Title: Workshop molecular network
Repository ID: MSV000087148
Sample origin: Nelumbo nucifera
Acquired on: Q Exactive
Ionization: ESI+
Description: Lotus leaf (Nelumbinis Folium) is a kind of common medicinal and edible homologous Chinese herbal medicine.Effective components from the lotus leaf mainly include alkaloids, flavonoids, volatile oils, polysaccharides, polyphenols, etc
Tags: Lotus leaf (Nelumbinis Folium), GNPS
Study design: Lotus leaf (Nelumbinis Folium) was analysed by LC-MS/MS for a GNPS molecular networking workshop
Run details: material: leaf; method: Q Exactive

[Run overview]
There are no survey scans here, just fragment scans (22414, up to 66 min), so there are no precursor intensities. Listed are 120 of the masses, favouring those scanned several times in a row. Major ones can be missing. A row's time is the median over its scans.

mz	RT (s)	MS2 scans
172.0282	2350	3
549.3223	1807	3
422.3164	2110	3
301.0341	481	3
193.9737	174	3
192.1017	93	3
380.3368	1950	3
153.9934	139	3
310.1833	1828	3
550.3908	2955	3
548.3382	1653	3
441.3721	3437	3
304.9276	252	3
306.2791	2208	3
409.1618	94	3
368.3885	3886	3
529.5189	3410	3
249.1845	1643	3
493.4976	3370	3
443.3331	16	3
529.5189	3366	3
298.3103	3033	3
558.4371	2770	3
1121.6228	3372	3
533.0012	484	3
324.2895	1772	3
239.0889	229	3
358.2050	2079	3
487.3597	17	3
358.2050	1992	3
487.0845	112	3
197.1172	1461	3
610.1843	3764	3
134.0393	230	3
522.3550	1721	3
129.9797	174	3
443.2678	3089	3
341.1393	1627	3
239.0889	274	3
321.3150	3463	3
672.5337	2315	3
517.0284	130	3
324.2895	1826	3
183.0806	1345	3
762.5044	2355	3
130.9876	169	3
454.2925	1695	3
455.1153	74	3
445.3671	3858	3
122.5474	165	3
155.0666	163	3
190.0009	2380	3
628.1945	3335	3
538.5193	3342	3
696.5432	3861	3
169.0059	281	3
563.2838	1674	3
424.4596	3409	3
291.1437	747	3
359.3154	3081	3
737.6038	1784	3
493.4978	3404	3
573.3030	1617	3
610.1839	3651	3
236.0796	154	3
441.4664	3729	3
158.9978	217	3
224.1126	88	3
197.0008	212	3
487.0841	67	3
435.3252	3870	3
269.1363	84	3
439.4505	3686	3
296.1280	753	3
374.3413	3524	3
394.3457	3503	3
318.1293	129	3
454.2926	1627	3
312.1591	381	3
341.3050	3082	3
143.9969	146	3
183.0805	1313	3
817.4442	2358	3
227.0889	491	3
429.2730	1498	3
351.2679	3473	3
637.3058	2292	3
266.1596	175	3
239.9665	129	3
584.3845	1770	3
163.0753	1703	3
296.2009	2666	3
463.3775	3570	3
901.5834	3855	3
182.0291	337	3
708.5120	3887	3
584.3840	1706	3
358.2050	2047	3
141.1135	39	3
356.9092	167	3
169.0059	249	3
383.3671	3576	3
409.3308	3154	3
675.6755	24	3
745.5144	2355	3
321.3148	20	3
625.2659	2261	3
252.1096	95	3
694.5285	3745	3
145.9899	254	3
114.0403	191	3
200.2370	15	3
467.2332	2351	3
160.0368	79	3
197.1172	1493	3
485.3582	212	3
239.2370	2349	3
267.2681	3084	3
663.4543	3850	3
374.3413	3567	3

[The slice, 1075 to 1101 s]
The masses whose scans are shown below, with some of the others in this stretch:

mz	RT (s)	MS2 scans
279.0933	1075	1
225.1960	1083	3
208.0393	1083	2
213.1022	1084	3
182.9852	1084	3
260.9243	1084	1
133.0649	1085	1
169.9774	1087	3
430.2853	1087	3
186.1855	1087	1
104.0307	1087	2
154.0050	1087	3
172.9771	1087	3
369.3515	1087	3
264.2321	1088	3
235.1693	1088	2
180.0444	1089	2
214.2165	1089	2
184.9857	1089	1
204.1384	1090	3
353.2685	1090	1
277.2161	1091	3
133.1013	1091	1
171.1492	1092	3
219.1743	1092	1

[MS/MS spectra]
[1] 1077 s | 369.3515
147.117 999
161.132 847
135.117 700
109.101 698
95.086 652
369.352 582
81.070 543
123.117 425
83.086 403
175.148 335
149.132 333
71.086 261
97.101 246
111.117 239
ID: Composition C27H45+; not identified further.

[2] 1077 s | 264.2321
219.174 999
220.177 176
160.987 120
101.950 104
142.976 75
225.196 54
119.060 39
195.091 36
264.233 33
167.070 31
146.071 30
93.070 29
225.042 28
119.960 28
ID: Composition C17H30NO+; not identified further.

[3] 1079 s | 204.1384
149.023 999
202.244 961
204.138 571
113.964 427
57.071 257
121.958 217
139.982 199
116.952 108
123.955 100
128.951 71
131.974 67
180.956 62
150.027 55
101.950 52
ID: Ion formula probably C13H18NO+. This spectrum alone may not be enough to confirm it. Some main peaks are unassigned, so the spectrum may be mixed.

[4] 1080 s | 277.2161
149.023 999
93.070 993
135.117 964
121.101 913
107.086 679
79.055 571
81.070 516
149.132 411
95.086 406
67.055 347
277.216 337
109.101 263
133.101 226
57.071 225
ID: Composition C18H29O2+; not identified further.

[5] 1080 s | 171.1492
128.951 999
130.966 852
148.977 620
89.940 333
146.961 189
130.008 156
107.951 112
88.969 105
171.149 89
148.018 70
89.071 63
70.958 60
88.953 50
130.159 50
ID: Ion formula probably C9H19N2O+. This spectrum alone may not be enough to confirm it. Some main peaks are unassigned, so the spectrum may be mixed.

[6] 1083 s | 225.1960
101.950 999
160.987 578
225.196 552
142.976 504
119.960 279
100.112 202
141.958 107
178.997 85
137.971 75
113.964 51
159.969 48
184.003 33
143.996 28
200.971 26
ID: Composition C13H25N2O+; not identified further. Some main peaks are unassigned, so the spectrum may be mixed.

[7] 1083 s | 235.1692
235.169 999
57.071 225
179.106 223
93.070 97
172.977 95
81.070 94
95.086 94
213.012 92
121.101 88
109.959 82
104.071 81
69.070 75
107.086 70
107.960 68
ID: Composition C15H23O2+; not identified further.

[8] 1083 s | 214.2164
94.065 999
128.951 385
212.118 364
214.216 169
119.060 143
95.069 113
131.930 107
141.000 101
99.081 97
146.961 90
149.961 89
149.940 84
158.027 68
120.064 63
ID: Ion formula probably C13H28NO+.

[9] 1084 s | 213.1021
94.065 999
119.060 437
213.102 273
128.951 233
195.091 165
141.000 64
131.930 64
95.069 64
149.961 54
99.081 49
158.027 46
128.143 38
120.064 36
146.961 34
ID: Mass differences fit H2O to 195.091. Likely 1,3-Diphenylurea, O=C(Nc1ccccc1)Nc1ccccc1 (C13H12N2O, [M+H]+).
Ranked candidates for C13H12N2O [M+H]+:
  1,3-Diphenylurea, O=C(Nc1ccccc1)Nc1ccccc1 73%
  something else 27%

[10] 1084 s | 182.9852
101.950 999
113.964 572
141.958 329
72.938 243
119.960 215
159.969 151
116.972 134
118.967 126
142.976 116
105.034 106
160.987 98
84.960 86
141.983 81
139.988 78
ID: Reads as inorganic or metal-containing ion.

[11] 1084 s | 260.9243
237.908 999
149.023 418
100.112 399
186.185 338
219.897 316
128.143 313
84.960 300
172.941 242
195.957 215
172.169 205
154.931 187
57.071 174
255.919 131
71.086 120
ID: No annotation.

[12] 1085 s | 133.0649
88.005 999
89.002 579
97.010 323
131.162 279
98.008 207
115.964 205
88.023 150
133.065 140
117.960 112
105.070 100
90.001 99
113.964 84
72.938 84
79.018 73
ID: Mass differences fit CO to 105.070. Ion formula probably C9H9O+. This spectrum alone may not be enough to confirm it. Some main peaks are unassigned, so the spectrum may be mixed.

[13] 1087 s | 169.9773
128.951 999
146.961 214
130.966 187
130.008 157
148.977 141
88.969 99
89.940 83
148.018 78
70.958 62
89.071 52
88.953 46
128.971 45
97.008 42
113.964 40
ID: Reads as inorganic or metal-containing ion.

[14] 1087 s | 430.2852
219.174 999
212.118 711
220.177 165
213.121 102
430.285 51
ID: Ion formula probably C28H36N3O+.
Ranked candidates for C28H35N3O [M+H]+:
  CC(C)(C)c1cc(CNC(=Nc2ccccc2)Nc2ccccc2)cc(C(C)(C)C)c1O (in silico) 13%
  something else 87%

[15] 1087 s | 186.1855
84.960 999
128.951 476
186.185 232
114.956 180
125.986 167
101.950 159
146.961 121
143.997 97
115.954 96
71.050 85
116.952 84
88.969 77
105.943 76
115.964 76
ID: Ion formula probably C11H24NO+. This spectrum alone may not be enough to confirm it. Some main peaks are unassigned, so the spectrum may be mixed.

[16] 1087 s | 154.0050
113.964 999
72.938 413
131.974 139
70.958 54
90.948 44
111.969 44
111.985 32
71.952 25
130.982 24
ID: Reads as inorganic or metal-containing ion.

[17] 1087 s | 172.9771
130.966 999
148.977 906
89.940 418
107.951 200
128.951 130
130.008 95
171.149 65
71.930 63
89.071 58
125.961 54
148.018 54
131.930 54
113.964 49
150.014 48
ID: Reads as inorganic or metal-containing ion.

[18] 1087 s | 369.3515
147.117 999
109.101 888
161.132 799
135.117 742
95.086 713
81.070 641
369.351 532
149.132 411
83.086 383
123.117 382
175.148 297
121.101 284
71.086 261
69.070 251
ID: Composition C27H45+; not identified further.

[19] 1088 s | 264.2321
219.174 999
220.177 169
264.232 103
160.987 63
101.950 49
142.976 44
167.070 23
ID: Composition C17H30NO+; not identified further.

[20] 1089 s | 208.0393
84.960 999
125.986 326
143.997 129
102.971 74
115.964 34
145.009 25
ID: Reads as inorganic or metal-containing ion.

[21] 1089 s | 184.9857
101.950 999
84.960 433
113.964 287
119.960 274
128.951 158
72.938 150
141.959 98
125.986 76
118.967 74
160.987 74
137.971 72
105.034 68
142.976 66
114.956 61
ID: Reads as inorganic or metal-containing ion.

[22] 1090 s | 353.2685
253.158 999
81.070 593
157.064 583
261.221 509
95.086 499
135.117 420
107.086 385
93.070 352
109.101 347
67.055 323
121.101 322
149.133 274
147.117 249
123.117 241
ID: Composition C21H37O4+; not identified further.

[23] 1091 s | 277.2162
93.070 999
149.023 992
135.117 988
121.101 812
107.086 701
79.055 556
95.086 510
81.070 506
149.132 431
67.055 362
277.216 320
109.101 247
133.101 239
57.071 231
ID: Composition C18H29O2+; not identified further. Likely class: Fatty Acyls.

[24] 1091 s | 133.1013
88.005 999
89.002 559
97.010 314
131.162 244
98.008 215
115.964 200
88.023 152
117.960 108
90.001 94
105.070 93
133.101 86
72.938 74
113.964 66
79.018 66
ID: Ion formula probably C10H13+. This spectrum alone may not be enough to confirm it. Some main peaks are unassigned, so the spectrum may be mixed.

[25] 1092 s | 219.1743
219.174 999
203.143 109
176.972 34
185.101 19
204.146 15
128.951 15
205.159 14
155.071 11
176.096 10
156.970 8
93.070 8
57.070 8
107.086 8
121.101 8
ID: Composition C15H23O+; not identified further.
Ranked candidates for C15H24O2 [M+H-H2O]+:
  3,5-Di-tert-butyl-4-hydroxybenzyl alcohol, CC(C)(C)c1cc(CO)cc(C(C)(C)C)c1O 29%
  2,6-di-tert-butyl-4-methoxyphenol, COc1cc(C(C)(C)C)c(O)c(C(C)(C)C)c1 5%
  something else 66%

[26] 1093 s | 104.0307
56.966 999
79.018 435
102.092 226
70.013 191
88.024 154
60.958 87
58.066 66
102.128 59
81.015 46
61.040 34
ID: No confident match or formula.

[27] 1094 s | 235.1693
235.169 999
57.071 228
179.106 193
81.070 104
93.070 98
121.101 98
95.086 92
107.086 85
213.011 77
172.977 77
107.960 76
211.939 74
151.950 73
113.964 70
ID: Composition C15H23O2+; not identified further.

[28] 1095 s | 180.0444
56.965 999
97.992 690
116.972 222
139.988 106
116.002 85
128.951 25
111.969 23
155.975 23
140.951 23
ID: Probably not a sample metabolite as such: calcium adduct ion, CaC6H10N3O+.

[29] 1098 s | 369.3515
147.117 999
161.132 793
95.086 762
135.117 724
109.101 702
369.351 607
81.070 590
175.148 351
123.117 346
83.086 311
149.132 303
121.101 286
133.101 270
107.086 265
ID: Composition C27H45+; not identified further.

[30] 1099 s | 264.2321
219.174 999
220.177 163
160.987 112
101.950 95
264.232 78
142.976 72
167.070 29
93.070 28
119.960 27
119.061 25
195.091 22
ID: Composition C17H30NO+; not identified further. Likely class: Benzene and substituted derivatives.

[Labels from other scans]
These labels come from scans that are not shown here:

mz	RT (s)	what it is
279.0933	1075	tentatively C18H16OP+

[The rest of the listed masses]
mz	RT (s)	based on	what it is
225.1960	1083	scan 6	probably C13H25N2O+ (the spectrum may be mixed)
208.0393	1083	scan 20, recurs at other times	probably an inorganic or metal-containing ion (perhaps background, or a peak's tail)
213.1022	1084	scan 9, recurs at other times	likely 1,3-Diphenylurea, C13H12N2O [M+H]+, usually a lab contaminant (perhaps background, or a peak's tail)
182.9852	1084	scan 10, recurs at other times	probably an inorganic or metal-containing ion (perhaps background, or a peak's tail)
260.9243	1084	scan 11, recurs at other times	unknown (perhaps background, or a peak's tail)
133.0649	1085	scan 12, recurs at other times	tentatively C9H9O+ (the spectrum may be mixed) (perhaps background, or a peak's tail)
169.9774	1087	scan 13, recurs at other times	probably an inorganic or metal-containing ion (perhaps background, or a peak's tail)
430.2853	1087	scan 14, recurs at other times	tentatively C28H36N3O+ (perhaps background, or a peak's tail)
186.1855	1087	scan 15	tentatively C11H24NO+ (the spectrum may be mixed)
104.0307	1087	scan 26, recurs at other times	unknown (perhaps background, or a peak's tail)
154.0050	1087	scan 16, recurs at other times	probably an inorganic or metal-containing ion (perhaps background, or a peak's tail)
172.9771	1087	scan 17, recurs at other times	probably an inorganic or metal-containing ion (perhaps background, or a peak's tail)
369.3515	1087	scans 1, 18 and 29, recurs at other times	C27H45+ (perhaps background, or a peak's tail)
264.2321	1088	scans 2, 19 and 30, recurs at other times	C17H30NO+ (perhaps background, or a peak's tail)
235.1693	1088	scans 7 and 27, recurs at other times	C15H23O2+ (perhaps background, or a peak's tail)
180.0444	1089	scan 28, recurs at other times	probably a calcium adduct ion (perhaps background, or a peak's tail)
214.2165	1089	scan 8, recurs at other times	tentatively C13H28NO+ (perhaps background, or a peak's tail)
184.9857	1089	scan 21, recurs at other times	probably an inorganic or metal-containing ion (perhaps background, or a peak's tail)
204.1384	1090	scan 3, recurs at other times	tentatively C13H18NO+ (the spectrum may be mixed) (perhaps background, or a peak's tail)
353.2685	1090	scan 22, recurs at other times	C21H37O4+ (perhaps background, or a peak's tail)
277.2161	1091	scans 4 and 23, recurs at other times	C18H29O2+ (perhaps background, or a peak's tail)
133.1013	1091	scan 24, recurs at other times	tentatively C10H13+ (the spectrum may be mixed) (perhaps background, or a peak's tail)
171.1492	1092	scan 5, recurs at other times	tentatively C9H19N2O+ (the spectrum may be mixed) (perhaps background, or a peak's tail)
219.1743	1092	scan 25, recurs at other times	C15H23O+ (perhaps background, or a peak's tail)